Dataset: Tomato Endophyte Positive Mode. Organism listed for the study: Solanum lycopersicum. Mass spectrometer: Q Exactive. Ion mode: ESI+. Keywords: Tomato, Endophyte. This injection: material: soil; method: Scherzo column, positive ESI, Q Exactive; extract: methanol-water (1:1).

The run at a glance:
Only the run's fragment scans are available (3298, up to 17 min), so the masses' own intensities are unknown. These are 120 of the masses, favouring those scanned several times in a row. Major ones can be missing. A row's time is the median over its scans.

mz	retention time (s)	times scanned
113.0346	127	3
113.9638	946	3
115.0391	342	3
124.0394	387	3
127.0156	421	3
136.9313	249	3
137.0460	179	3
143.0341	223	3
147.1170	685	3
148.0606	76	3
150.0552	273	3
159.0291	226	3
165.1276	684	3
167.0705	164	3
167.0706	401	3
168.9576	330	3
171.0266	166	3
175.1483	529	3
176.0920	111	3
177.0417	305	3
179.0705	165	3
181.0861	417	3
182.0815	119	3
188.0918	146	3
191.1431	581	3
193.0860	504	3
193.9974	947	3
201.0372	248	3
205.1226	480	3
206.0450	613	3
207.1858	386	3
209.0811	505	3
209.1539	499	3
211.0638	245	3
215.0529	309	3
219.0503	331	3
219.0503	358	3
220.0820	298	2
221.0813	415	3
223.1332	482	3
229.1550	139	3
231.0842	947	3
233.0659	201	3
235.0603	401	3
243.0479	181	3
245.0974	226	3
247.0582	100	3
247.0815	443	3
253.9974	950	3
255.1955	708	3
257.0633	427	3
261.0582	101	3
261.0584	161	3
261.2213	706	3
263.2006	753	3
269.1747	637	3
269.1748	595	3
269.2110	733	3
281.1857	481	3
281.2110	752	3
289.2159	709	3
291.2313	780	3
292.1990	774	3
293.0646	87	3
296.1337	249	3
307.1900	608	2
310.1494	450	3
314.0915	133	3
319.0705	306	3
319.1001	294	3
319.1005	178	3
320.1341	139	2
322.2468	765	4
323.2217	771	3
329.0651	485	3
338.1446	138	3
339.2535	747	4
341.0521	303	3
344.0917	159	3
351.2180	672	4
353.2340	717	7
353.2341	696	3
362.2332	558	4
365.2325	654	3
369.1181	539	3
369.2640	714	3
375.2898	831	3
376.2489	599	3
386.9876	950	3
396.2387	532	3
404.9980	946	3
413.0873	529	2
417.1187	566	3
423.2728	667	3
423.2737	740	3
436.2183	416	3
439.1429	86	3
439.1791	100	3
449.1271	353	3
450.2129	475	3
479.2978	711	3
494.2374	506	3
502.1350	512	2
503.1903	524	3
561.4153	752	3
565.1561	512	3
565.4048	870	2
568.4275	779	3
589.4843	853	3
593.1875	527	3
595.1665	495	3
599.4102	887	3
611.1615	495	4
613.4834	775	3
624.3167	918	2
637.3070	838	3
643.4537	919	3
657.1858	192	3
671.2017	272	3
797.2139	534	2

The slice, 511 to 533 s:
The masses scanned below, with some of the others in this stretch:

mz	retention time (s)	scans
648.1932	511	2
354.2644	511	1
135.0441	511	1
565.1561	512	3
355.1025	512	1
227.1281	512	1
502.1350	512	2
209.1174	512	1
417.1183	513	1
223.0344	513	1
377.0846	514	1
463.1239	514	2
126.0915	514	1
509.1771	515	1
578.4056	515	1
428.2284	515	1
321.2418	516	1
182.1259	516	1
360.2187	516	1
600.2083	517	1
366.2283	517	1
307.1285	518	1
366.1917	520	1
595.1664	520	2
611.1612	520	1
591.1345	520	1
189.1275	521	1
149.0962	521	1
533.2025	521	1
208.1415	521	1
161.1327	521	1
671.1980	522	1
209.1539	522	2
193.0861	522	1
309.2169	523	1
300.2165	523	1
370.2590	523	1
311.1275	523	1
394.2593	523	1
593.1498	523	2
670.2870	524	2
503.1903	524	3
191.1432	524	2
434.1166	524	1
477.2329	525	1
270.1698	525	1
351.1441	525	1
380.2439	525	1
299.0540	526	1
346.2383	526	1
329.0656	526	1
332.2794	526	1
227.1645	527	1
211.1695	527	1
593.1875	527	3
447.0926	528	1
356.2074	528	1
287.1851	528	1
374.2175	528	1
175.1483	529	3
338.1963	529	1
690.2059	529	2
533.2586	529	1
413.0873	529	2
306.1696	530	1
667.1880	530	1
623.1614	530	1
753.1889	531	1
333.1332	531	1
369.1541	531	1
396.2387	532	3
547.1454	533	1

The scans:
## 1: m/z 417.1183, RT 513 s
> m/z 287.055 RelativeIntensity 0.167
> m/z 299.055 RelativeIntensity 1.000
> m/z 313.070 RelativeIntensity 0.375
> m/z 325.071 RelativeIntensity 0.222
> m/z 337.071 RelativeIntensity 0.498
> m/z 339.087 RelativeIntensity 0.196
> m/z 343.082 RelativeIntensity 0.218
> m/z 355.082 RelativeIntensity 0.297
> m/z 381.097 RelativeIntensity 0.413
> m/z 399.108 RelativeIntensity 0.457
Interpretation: Composition C21H21O9+; not identified further. Class: Flavonoids.
Annotated peaks: 287.055 C15H11O6+; 299.055 C16H11O6+; 313.070 C17H13O6+; 325.071 C18H13O6+; 337.071 C19H13O6+; 339.087 C19H15O6+; 343.082 C18H15O7+; 355.082 C19H15O7+; 381.097 C21H17O7+; 399.108 C21H19O8+

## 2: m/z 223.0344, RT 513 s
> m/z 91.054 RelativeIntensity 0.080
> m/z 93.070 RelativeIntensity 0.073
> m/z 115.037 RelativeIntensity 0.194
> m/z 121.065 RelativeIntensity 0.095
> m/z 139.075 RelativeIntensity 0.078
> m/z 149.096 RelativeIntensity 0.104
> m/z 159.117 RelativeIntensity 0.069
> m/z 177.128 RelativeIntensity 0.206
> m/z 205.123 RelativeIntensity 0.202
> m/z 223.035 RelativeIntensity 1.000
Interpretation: Tentative composition C5H13NaO6P+. This scan alone may not settle the call.

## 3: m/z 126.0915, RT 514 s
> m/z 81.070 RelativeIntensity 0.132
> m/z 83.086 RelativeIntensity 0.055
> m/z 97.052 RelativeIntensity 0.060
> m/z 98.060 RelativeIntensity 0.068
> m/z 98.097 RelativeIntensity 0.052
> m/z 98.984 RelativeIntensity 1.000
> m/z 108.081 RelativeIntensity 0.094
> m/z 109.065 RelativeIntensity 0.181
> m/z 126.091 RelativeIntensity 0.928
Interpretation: Composition C7H12NO+; not identified further.

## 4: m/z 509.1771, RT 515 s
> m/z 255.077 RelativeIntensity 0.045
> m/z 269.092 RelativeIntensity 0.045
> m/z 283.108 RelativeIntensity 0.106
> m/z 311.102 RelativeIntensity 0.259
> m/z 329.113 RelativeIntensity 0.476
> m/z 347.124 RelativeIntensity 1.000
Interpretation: Likely formula C23H28N2O11 ([M+H]+, ion C23H29N2O11+). This scan alone may not settle the call.
Annotated peaks: 255.077 C14H11N2O3+; 269.092 C15H13N2O3+; 283.108 C16H15N2O3+; 311.102 C17H15N2O4+; 329.113 C17H17N2O5+; 347.124 C17H19N2O6+

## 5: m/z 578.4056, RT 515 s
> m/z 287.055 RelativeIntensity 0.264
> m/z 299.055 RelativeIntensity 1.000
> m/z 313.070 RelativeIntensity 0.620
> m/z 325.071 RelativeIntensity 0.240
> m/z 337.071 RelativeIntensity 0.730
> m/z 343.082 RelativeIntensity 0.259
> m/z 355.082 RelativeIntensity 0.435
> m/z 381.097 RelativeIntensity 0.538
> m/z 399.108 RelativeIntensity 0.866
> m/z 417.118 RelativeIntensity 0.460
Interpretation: Tentative composition C33H56NO7+. Some main peaks are unassigned, so the spectrum may be mixed.

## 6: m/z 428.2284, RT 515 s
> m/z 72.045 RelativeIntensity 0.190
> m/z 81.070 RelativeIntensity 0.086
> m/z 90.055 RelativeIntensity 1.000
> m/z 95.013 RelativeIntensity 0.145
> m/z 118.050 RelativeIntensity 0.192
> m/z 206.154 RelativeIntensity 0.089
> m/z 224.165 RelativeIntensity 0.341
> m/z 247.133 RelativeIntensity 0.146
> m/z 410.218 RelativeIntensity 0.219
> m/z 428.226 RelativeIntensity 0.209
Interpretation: Tentative composition C21H34NO8+.
Annotated peaks: 72.045 C3H6NO+; 81.070 C6H9+; 90.055 C3H8NO2+; 95.013 C5H3O2+; 118.050 C4H8NO3+; 206.154 C13H20NO+; 224.165 C13H22NO2+; 247.133 C15H19O3+; 410.218 C21H32NO7+; 428.226 C21H34NO8+ precursor

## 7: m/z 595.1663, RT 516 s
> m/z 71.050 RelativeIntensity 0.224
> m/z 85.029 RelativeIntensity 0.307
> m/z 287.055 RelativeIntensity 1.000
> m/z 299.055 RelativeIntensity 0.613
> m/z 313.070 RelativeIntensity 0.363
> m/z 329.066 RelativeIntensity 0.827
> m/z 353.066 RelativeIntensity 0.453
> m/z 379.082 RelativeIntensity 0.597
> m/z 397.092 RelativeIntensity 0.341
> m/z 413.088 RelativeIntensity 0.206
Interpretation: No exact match. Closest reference: isovitexin 2''-O-rhamnoside, CC1OC(OC2C(c3c(O)cc4oc(-c5ccc(O)cc5)cc(=O)c4c3O)OC(CO)C(O)C2O)C(O)C(O)C1O ([M+H]+ 579.1708), shifted by +15.9949 (+O). Likely C27H30O15, observed as [M+H]+. The link is tentative.
Annotated peaks: 71.050 C4H7O+; 85.029 C4H5O2+; 287.055 C15H11O6+; 299.055 C16H11O6+; 313.070 C17H13O6+; 329.066 C17H13O7+; 353.066 C19H13O7+; 397.092 C21H17O8+; 413.088 C21H17O9+

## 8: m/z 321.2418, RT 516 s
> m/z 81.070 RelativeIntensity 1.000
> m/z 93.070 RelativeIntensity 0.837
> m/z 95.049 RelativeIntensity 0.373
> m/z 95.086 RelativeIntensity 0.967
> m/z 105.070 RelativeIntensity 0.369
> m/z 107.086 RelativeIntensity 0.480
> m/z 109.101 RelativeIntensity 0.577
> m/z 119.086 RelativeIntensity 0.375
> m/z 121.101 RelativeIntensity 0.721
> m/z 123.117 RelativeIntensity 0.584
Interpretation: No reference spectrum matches. Formula: undetermined. Fragments with one fitting formula: 123.117 C9H15+, 121.101 C9H13+, 119.086 C9H11+, 109.101 C8H13+, 107.086 C8H11+, 105.070 C8H9+, 95.086 C7H11+, 95.049 C6H7O+, 93.070 C7H9+, 81.070 C6H9+.

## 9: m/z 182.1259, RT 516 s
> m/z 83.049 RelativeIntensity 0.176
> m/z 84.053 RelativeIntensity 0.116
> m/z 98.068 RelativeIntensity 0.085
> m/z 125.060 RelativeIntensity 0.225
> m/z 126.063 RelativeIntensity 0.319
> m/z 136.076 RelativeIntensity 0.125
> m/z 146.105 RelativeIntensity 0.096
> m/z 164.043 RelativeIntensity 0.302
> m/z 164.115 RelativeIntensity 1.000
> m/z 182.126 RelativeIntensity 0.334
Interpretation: Composition C11H17O2+; not identified further. The selected precursor is its M+1 isotope peak.

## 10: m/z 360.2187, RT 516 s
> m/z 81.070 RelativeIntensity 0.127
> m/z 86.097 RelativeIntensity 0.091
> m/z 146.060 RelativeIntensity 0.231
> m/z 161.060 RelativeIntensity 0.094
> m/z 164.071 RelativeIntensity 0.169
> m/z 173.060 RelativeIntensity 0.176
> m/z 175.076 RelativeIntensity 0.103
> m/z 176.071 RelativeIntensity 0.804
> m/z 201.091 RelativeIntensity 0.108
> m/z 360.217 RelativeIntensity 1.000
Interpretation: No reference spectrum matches. Formula candidates: C21H30NO4+ 0.57. Assuming C21H30NO4+: assigned product ions: 201.091 C13H13O2+, 176.071 C10H10NO2+, 175.076 C11H11O2+, 173.060 C11H9O2+, 164.071 C9H10NO2+, 161.060 C10H9O2+, 81.070 C6H9+.

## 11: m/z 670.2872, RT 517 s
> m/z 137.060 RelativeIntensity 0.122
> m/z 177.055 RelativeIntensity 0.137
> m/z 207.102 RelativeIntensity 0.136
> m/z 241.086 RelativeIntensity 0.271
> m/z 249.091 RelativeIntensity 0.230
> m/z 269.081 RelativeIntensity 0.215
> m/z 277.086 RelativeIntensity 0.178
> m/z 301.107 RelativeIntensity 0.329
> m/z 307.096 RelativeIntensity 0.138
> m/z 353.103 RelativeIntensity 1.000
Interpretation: Likely formula C35H40O12 ([M+NH4]+, ion C35H44NO12+).
Annotated peaks: 137.060 C8H9O2+; 177.055 C10H9O3+; 207.102 C12H15O3+; 241.086 C15H13O3+; 249.091 C17H13O2+; 269.081 C16H13O4+; 277.086 C18H13O3+; 301.107 C17H17O5+; 307.096 C19H15O4+; 353.103 C20H17O6+

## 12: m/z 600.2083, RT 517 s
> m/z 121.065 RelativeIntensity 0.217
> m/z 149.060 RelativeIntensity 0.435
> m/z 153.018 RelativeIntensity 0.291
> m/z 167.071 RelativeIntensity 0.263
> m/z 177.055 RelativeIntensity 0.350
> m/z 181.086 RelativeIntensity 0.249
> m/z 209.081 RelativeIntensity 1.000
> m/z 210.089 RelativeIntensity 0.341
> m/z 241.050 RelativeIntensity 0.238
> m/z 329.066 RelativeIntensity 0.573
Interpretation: Likely formula C30H30O12 ([M+NH4]+, ion C30H34NO12+).
Ranked candidates for C30H30O12 [M+NH4]+: COc1cc(C(OC)C(COC(C)=O)Oc2c(OC)cc(-c3cc(=O)c4c(O)cc(O)cc4o3)cc2OC)ccc1O (0.11); something else (0.89)
Annotated peaks: 121.065 C8H9O+; 149.060 C9H9O2+; 153.018 C7H5O4+; 167.071 C9H11O3+; 177.055 C10H9O3+; 181.086 C10H13O3+; 209.081 C11H13O4+; 210.089 C11H14O4+•; 241.050 C14H9O4+; 329.066 C17H13O7+

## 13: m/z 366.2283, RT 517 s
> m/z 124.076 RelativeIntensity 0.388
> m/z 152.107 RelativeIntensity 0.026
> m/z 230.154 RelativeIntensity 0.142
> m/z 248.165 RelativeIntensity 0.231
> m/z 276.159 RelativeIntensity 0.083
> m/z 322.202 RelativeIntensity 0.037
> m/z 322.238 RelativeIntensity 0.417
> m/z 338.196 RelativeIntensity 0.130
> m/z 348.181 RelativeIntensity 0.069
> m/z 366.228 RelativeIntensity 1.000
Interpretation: Formula only (level 4): C20H31NO5, [M+H]+.
Annotated peaks: 124.076 C7H10NO+; 152.107 C9H14NO+; 230.154 C15H20NO+; 248.165 C15H22NO2+; 276.159 C16H22NO3+; 322.202 C18H28NO4+; 322.238 C19H32NO3+; 338.196 C18H28NO5+; 366.228 C20H32NO5+ precursor

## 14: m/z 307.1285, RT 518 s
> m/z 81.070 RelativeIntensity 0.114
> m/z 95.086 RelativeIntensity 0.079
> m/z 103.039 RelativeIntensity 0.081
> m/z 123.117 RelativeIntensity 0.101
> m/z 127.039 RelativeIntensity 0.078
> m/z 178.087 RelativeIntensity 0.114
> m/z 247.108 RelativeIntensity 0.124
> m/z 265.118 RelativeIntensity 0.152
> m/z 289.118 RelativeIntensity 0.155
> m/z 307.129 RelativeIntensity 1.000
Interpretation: Likely formula C15H18N2O5 ([M+H]+, ion C15H19N2O5+).
Annotated peaks: 81.070 C6H9+; 95.086 C7H11+; 103.039 C4H7O3+; 123.117 C9H15+; 127.039 C6H7O3+; 178.087 C10H12NO2+; 247.108 C13H15N2O3+; 265.118 C13H17N2O4+; 289.118 C15H17N2O4+; 307.129 C15H19N2O5+ precursor

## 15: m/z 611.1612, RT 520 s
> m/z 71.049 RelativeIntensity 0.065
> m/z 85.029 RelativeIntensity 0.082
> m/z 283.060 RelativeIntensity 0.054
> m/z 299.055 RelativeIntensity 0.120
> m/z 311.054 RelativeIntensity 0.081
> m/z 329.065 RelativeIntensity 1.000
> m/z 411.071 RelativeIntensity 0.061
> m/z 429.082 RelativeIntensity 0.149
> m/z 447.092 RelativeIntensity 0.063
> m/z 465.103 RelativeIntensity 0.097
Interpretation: Composition C27H31O16+; not identified further. Class: Flavonoids.
Annotated peaks: 71.049 C4H7O+; 85.029 C4H5O2+; 283.060 C16H11O5+; 299.055 C16H11O6+; 311.054 C17H11O6+; 329.065 C17H13O7+; 429.082 C21H17O10+; 447.092 C21H19O11+; 465.103 C21H21O12+

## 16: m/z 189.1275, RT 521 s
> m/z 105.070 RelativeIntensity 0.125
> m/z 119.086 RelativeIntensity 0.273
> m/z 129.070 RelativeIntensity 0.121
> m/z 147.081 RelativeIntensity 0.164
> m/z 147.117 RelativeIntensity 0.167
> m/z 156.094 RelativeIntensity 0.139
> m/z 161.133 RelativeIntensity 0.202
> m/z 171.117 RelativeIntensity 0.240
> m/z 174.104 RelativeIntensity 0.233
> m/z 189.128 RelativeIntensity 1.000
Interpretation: Composition C13H17O+; not identified further.
Annotated peaks: 105.070 C8H9+; 119.086 C9H11+; 129.070 C10H9+; 147.081 C10H11O+; 147.117 C11H15+; 156.094 C12H12+•; 161.133 C12H17+; 171.117 C13H15+; 174.104 C12H14O+•; 189.128 C13H17O+ precursor

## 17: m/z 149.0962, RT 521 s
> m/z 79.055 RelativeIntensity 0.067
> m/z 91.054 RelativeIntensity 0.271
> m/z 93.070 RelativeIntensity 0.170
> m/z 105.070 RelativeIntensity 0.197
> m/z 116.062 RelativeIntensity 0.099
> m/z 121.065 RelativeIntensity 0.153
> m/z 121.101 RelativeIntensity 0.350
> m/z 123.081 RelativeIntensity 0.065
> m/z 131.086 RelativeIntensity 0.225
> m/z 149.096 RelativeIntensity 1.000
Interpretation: Composition C10H13O+; not identified further.
Annotated peaks: 79.055 C6H7+; 91.054 C7H7+; 93.070 C7H9+; 105.070 C8H9+; 116.062 C9H8+•; 121.065 C8H9O+; 121.101 C9H13+; 123.081 C8H11O+; 131.086 C10H11+; 149.096 C10H13O+ precursor

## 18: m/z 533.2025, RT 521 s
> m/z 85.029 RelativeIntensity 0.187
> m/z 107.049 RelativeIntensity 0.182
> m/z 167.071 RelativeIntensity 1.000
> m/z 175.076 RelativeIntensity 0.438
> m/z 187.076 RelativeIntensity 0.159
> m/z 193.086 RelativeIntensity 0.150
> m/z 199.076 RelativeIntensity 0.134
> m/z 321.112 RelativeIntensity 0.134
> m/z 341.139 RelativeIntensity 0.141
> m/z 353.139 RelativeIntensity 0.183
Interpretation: Tentatively COc1cc(C2Oc3c(OC)cc(C=CCO)cc3C2COC2OC(CO)C(O)C(O)C2O)cc(OC)c1O or a related isomer (C27H34O12, [M+H-H2O]+). Class: 2-arylbenzofuran flavonoids.
Annotated peaks: 85.029 C4H5O2+; 107.049 C7H7O+; 167.071 C9H11O3+; 175.076 C11H11O2+; 187.076 C12H11O2+; 193.086 C11H13O3+; 199.076 C13H11O2+; 321.112 C20H17O4+; 341.139 C20H21O5+; 353.139 C21H21O5+

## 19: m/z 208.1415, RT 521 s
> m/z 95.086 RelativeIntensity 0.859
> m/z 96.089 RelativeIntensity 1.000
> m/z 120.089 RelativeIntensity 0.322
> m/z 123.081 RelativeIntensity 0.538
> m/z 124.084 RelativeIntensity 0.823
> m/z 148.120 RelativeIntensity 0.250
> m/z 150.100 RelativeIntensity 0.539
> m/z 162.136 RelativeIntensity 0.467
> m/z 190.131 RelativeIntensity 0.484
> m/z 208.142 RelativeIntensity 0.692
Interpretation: Composition C13H19O2+; not identified further. The selected precursor is its M+1 isotope peak.

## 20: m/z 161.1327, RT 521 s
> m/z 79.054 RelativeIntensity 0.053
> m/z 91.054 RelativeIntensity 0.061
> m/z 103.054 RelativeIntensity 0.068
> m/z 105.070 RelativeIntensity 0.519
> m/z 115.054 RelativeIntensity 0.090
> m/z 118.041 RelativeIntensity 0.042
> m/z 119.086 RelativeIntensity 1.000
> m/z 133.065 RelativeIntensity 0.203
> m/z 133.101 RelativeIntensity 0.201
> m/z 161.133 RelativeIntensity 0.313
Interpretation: Composition C12H17+; not identified further.
Ranked candidates for C12H18O [M+H-H2O]+: 1-ethenyl-2-methyl-5-prop-1-en-2-ylcyclohex-2-en-1-ol, C=CC1(O)CC(C(=C)C)CC=C1C (0.07); CC1(C)C2CC=C(C3(O)CC3)C1C2 (0.07); 3-(6,6-dimethyl-2-bicyclo[3.1.1]hept-2-enyl)prop-2-en-1-ol, CC1(C)C2CC=C(C=CCO)C1C2 (0.04); 4,7-dimethyl-2,3,4,4a,5,6-hexahydronaphthalen-2-ol, CC1=CC2=CC(O)CC(C)C2CC1 (0.03); something else (0.79)
Annotated peaks: 79.054 C6H7+; 91.054 C7H7+; 103.054 C8H7+; 105.070 C8H9+; 119.086 C9H11+; 133.101 C10H13+; 161.133 C12H17+ precursor

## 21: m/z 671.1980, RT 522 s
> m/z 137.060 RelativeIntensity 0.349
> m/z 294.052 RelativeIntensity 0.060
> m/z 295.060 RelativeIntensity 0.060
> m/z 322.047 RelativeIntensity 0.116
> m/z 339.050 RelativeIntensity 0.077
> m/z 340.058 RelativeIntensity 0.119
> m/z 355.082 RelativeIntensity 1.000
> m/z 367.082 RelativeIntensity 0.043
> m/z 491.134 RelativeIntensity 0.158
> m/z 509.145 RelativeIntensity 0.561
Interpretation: Likely formula C33H34O15 ([M+H]+, ion C33H35O15+).
Annotated peaks: 137.060 C8H9O2+; 295.060 C17H11O5+; 322.047 C18H10O6+•; 339.050 C18H11O7+; 340.058 C18H12O7+•; 355.082 C19H15O7+; 367.082 C20H15O7+; 491.134 C27H23O9+; 509.145 C27H25O10+

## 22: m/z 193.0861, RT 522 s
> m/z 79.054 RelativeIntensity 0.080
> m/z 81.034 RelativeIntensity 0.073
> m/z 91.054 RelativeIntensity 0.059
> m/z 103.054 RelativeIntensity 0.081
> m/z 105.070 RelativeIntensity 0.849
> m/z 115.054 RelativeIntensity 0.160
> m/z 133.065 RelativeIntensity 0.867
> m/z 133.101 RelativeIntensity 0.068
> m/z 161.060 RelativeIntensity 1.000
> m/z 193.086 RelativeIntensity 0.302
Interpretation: Composition C11H13O3+; not identified further.
Annotated peaks: 79.054 C6H7+; 81.034 C5H5O+; 91.054 C7H7+; 103.054 C8H7+; 105.070 C8H9+; 115.054 C9H7+; 133.065 C9H9O+; 161.060 C10H9O2+; 193.086 C11H13O3+ precursor

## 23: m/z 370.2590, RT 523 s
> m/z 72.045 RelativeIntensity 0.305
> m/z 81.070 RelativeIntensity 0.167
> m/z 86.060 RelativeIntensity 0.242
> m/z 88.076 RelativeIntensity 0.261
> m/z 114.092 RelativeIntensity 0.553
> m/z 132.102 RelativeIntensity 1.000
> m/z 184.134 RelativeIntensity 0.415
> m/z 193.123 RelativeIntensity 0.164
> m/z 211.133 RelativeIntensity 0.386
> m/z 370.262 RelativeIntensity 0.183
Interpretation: Composition C20H36NO5+; not identified further.
Annotated peaks: 72.045 C3H6NO+; 81.070 C6H9+; 86.060 C4H8NO+; 88.076 C4H10NO+; 114.092 C6H12NO+; 132.102 C6H14NO2+; 184.134 C10H18NO2+; 193.123 C12H17O2+; 211.133 C12H19O3+; 370.262 C20H36NO5+ precursor

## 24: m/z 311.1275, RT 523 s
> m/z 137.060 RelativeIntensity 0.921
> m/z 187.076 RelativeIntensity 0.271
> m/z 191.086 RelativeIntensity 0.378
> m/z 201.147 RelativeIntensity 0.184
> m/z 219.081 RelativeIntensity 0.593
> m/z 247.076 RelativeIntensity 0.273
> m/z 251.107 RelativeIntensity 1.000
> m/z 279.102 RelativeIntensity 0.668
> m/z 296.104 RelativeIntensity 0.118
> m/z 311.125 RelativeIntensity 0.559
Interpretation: Composition C19H19O4+; not identified further.
Annotated peaks: 137.060 C8H9O2+; 187.076 C12H11O2+; 191.086 C15H11+; 219.081 C16H11O+; 247.076 C17H11O2+; 251.107 C17H15O2+; 279.102 C18H15O3+; 296.104 C18H16O4+•; 311.125 C19H19O4+ precursor

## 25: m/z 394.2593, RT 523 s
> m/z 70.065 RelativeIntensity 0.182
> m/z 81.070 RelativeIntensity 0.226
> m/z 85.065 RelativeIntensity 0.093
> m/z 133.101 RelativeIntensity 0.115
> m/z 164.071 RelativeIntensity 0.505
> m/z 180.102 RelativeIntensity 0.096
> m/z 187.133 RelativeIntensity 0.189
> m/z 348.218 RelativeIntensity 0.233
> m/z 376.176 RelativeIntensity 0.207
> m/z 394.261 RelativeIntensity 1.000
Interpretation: Composition C22H36NO5+; not identified further.
Annotated peaks: 70.065 C4H8N+; 81.070 C6H9+; 85.065 C5H9O+; 133.101 C10H13+; 164.071 C9H10NO2+; 180.102 C10H14NO2+; 187.133 C10H19O3+; 348.218 C20H30NO4+; 394.261 C22H36NO5+ precursor

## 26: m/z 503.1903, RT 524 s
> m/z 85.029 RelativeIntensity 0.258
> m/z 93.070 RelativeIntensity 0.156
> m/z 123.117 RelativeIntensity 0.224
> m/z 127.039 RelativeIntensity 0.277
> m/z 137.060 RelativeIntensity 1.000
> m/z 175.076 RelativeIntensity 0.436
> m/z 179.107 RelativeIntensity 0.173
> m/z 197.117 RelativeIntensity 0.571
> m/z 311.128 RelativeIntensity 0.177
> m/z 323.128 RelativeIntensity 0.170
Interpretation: Tentatively Dehydrodiconiferyl alcohol 4-O-beta-D-glucopyranoside, COc1cc(C2Oc3c(OC)cc(C=CCO)cc3C2CO)ccc1OC1OC(CO)C(O)C(O)C1O or a related isomer (C26H32O11, [M+H-H2O]+). This scan alone may not settle the call.
Ranked candidates for C26H32O11 [M+H-H2O]+: Dehydrodiconiferyl alcohol 4-O-beta-D-glucopyranoside, COc1cc(C2Oc3c(OC)cc(C=CCO)cc3C2CO)ccc1OC1OC(CO)C(O)C(O)C1O (0.36); something else (0.64)
Annotated peaks: 85.029 C4H5O2+; 93.070 C7H9+; 123.117 C9H15+; 127.039 C6H7O3+; 137.060 C8H9O2+; 175.076 C11H11O2+; 179.107 C11H15O2+; 197.117 C11H17O3+; 311.128 C19H19O4+; 323.128 C20H19O4+

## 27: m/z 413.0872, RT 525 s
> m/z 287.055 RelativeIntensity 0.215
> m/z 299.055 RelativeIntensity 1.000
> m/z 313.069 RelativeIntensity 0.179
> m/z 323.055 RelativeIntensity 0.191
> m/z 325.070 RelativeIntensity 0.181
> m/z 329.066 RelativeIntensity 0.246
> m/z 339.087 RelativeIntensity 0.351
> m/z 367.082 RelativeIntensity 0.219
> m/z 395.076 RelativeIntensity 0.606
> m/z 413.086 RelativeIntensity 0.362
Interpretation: Composition C21H17O9+; not identified further. May be an in-source fragment.
Annotated peaks: 287.055 C15H11O6+; 299.055 C16H11O6+; 323.055 C18H11O6+; 325.070 C18H13O6+; 329.066 C17H13O7+; 339.087 C19H15O6+; 367.082 C20H15O7+; 395.076 C21H15O8+; 413.086 C21H17O9+ precursor

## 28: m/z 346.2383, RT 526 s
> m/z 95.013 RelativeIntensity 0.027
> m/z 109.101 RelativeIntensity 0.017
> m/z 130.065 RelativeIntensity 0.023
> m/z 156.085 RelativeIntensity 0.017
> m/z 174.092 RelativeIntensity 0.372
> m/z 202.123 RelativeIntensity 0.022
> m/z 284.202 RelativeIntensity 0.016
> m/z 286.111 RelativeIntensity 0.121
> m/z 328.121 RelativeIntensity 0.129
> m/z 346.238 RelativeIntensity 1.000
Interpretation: Tentative composition C21H32NO3+.
Annotated peaks: 95.013 C5H3O2+; 109.101 C8H13+; 130.065 C9H8N+; 174.092 C11H12NO+; 202.123 C13H16NO+; 284.202 C19H26NO+; 346.238 C21H32NO3+ precursor

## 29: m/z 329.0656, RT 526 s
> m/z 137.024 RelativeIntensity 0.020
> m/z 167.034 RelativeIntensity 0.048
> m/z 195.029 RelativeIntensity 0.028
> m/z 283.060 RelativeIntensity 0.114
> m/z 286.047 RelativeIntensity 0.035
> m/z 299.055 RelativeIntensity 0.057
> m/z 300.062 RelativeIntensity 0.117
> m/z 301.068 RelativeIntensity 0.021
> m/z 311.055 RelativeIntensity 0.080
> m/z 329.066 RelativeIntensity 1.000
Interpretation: Composition C17H13O7+; not identified further. May be an in-source fragment.
Annotated peaks: 137.024 C7H5O3+; 167.034 C8H7O4+; 195.029 C9H7O5+; 283.060 C16H11O5+; 286.047 C15H10O6+•; 299.055 C16H11O6+; 300.062 C16H12O6+•; 311.055 C17H11O6+; 329.066 C17H13O7+ precursor

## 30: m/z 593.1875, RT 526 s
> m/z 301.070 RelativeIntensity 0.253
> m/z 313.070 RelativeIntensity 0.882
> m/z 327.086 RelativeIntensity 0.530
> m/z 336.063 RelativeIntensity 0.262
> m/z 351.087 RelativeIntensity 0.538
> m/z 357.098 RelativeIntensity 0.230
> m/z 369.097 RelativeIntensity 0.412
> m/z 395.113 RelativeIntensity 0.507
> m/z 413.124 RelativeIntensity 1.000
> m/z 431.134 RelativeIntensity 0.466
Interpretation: Likely formula C28H32O14 ([M+H]+, ion C28H33O14+). Class: Flavonoids.
Ranked candidates for C28H32O14 [M+H]+: COc1cc(-c2cc(=O)c3c(O)c(C4CC(O)C(O)C(C)O4)c(OC4OC(CO)C(O)C(O)C4O)cc3o2)ccc1O (0.18); Torosaflavone B 3'-O-glucopyranoside, COc1ccc(-c2cc(=O)c3c(O)c(C4CC(O)C(O)C(C)O4)c(O)cc3o2)cc1OC1OC(CO)C(O)C(O)C1O (0.05); something else (0.77)
Annotated peaks: 301.070 C16H13O6+; 313.070 C17H13O6+; 327.086 C18H15O6+; 336.063 C19H12O6+•; 351.087 C20H15O6+; 357.098 C19H17O7+; 369.097 C20H17O7+; 395.113 C22H19O7+; 413.124 C22H21O8+; 431.134 C22H23O9+

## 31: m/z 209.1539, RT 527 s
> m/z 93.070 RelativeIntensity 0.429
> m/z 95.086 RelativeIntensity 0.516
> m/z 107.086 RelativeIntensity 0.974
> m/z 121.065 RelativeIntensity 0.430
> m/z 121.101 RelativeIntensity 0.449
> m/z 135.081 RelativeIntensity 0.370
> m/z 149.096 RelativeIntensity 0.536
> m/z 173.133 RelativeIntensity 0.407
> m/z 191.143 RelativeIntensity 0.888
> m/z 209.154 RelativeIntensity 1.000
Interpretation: Composition C13H21O2+; not identified further.
Annotated peaks: 93.070 C7H9+; 95.086 C7H11+; 107.086 C8H11+; 121.065 C8H9O+; 121.101 C9H13+; 135.081 C9H11O+; 149.096 C10H13O+; 173.133 C13H17+; 191.143 C13H19O+; 209.154 C13H21O2+ precursor

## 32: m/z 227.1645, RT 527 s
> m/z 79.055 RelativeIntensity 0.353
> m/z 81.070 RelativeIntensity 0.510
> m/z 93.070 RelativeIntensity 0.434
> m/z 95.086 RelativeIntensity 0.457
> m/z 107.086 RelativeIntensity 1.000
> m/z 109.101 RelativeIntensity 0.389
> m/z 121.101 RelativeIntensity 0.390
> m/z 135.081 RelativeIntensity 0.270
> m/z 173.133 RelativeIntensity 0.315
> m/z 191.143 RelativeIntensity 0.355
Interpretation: Composition C13H23O3+; not identified further.
Annotated peaks: 79.055 C6H7+; 81.070 C6H9+; 93.070 C7H9+; 95.086 C7H11+; 107.086 C8H11+; 109.101 C8H13+; 121.101 C9H13+; 173.133 C13H17+; 191.143 C13H19O+

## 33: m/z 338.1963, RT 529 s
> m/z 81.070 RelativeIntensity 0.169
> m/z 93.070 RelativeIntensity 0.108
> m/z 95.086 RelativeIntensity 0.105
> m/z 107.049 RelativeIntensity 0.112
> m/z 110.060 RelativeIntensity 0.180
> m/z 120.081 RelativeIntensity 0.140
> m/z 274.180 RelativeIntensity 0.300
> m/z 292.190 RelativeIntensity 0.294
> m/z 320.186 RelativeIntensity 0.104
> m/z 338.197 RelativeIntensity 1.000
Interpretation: Composition C18H28NO5+; not identified further.
Annotated peaks: 81.070 C6H9+; 93.070 C7H9+; 95.086 C7H11+; 107.049 C7H7O+; 110.060 C6H8NO+; 120.081 C8H10N+; 274.180 C17H24NO2+; 292.190 C17H26NO3+; 320.186 C18H26NO4+; 338.197 C18H28NO5+ precursor

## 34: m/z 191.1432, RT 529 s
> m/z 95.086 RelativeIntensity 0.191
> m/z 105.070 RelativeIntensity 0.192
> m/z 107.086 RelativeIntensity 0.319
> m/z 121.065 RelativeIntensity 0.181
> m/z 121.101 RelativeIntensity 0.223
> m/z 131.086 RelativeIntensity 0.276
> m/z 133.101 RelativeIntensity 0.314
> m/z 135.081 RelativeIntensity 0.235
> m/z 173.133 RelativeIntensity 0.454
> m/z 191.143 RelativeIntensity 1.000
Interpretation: Composition C13H19O+; not identified further.
Annotated peaks: 95.086 C7H11+; 105.070 C8H9+; 107.086 C8H11+; 121.065 C8H9O+; 121.101 C9H13+; 131.086 C10H11+; 133.101 C10H13+; 135.081 C9H11O+; 173.133 C13H17+; 191.143 C13H19O+ precursor

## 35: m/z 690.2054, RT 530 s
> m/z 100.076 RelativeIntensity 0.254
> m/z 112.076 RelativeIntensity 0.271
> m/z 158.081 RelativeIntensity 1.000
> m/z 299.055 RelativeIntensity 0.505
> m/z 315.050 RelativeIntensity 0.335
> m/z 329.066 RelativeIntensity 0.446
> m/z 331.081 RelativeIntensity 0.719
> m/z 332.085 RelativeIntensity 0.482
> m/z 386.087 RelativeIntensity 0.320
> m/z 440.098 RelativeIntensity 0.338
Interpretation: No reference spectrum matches. Formula candidates: C32H36NO16+ 0.33. Fragments with one fitting formula: 158.081 C7H12NO3+, 112.076 C6H10NO+, 100.076 C5H10NO+.

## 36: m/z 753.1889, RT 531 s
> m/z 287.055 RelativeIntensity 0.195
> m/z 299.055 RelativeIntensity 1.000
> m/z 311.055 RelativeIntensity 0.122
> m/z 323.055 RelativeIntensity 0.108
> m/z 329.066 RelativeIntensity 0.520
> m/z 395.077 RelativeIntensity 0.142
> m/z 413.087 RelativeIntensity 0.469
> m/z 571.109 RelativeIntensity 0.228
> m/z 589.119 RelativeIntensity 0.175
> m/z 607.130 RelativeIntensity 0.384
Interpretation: Likely formula C33H36O20 ([M+H]+, ion C33H37O20+). Class: Flavonoids.
Annotated peaks: 287.055 C15H11O6+; 299.055 C16H11O6+; 311.055 C17H11O6+; 323.055 C18H11O6+; 329.066 C17H13O7+; 395.077 C21H15O8+; 413.087 C21H17O9+; 571.109 C27H23O14+; 589.119 C27H25O15+; 607.130 C27H27O16+

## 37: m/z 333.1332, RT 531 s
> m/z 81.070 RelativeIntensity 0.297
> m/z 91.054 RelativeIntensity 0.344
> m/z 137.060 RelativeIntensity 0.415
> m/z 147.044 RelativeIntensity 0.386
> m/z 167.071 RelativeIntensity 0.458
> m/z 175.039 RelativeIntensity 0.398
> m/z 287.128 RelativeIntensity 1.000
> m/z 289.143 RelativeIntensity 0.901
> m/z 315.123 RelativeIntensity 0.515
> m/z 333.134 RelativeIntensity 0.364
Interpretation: Composition C18H21O6+; not identified further.
Annotated peaks: 81.070 C6H9+; 91.054 C7H7+; 137.060 C8H9O2+; 147.044 C9H7O2+; 167.071 C9H11O3+; 175.039 C10H7O3+; 287.128 C17H19O4+; 289.143 C17H21O4+; 315.123 C18H19O5+; 333.134 C18H21O6+ precursor

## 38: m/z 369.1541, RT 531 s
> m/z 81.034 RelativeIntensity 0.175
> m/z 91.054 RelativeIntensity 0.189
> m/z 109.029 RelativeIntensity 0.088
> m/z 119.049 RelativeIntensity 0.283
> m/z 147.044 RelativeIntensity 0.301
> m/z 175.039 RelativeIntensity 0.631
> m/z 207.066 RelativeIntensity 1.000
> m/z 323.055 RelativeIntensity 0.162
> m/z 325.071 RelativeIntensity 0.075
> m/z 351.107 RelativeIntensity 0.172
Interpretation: Likely formula C18H24O8 ([M+H]+, ion C18H25O8+). Class: Cinnamic acids and derivatives.
Annotated peaks: 81.034 C5H5O+; 91.054 C7H7+; 109.029 C6H5O2+; 119.049 C8H7O+; 147.044 C9H7O2+; 175.039 C10H7O3+; 207.066 C11H11O4+

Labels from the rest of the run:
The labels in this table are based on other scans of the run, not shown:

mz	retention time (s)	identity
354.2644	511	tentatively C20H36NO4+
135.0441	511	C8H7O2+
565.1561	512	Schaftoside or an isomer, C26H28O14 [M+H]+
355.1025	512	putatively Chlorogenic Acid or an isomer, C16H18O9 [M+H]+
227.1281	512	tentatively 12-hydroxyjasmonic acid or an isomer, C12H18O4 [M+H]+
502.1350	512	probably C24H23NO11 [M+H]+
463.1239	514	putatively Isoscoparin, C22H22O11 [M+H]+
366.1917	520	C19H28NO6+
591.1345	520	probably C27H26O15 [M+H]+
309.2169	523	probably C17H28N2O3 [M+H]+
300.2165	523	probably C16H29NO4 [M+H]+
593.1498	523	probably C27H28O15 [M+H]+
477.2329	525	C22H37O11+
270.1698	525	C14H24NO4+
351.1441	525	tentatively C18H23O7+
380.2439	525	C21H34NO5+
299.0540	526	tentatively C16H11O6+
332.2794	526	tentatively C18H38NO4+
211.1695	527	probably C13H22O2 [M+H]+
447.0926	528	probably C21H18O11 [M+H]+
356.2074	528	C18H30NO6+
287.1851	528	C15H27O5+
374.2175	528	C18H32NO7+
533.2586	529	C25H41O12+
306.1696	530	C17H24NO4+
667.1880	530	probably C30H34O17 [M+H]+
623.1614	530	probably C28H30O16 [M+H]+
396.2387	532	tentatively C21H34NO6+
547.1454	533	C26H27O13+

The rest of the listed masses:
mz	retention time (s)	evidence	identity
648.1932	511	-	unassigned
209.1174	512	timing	probably [M+H-H2O]+ of the molecule that gives 227.1281 (tentatively 12-hydroxyjasmonic acid or an isomer)
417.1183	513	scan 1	C21H21O9+
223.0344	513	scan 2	tentatively C5H13NaO6P+
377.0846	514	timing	probably [M+Na]+ of the molecule that gives 355.1025 (putatively Chlorogenic Acid or an isomer)
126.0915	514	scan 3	probably C7H12NO+
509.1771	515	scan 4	probably C23H28N2O11 [M+H]+
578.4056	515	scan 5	tentatively C33H56NO7+ (the spectrum may be mixed)
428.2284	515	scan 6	tentatively C21H34NO8+
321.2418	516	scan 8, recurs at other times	unassigned (perhaps background, or a peak's tail)
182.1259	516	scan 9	perhaps an isotope peak of C11H17O2+
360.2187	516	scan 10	unassigned
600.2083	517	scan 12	probably C30H30O12 [M+NH4]+
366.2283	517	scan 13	probably C20H31NO5 [M+H]+
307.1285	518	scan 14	probably C15H18N2O5 [M+H]+
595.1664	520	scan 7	probably C27H30O15 [M+H]+
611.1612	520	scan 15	C27H31O16+
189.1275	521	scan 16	C13H17O+
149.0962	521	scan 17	C10H13O+
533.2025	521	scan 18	tentatively COc1cc(C2Oc3c(OC)cc(C=CCO)cc3C2COC2OC(CO)C(O)C(O)C2O)cc(OC)c1O or an isomer, C27H34O12 [M+H-H2O]+
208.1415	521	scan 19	perhaps an isotope peak of C13H19O2+
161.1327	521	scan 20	C12H17+
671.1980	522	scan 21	probably C33H34O15 [M+H]+
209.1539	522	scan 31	C13H21O2+
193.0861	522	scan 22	C11H13O3+
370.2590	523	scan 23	C20H36NO5+
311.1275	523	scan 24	C19H19O4+
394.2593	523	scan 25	C22H36NO5+
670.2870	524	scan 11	probably C35H40O12 [M+NH4]+
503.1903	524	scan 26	tentatively Dehydrodiconiferyl alcohol 4-O-beta-D-glucopyranoside or an isomer, C26H32O11 [M+H-H2O]+
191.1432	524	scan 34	C13H19O+
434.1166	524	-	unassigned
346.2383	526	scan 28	tentatively C21H32NO3+
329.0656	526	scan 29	C17H13O7+
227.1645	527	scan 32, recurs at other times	C13H23O3+ (perhaps background, or a peak's tail)
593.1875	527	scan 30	probably C28H32O14 [M+H]+
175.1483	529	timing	probably [M+H-2H2O]+ of the molecule that gives 211.1695 (C13H22O2)
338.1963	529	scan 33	C18H28NO5+
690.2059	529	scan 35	unassigned
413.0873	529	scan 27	C21H17O9+
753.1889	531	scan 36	probably C33H36O20 [M+H]+
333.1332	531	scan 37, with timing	probably [M+H-2H2O]+ of the molecule that gives 369.1541 (C18H24O8)
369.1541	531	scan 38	probably C18H24O8 [M+H]+

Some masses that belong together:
- At 512 s, 2 masses probably come from one molecule, putatively Chlorogenic Acid or an isomer (C16H18O9): 355.1025 [M+H]+ and 377.0846 [M+Na]+.
- At 512 s, 2 masses probably come from one molecule, tentatively 12-hydroxyjasmonic acid or an isomer (C12H18O4): 227.1281 [M+H]+ and 209.1174 [M+H-H2O]+.
- At 527 s, 2 masses probably come from one molecule, C13H22O2: 211.1695 [M+H]+ and 175.1483 [M+H-2H2O]+.
- At 531 s, 2 masses probably come from one molecule, C18H24O8: 369.1541 [M+H]+ and 333.1332 [M+H-2H2O]+.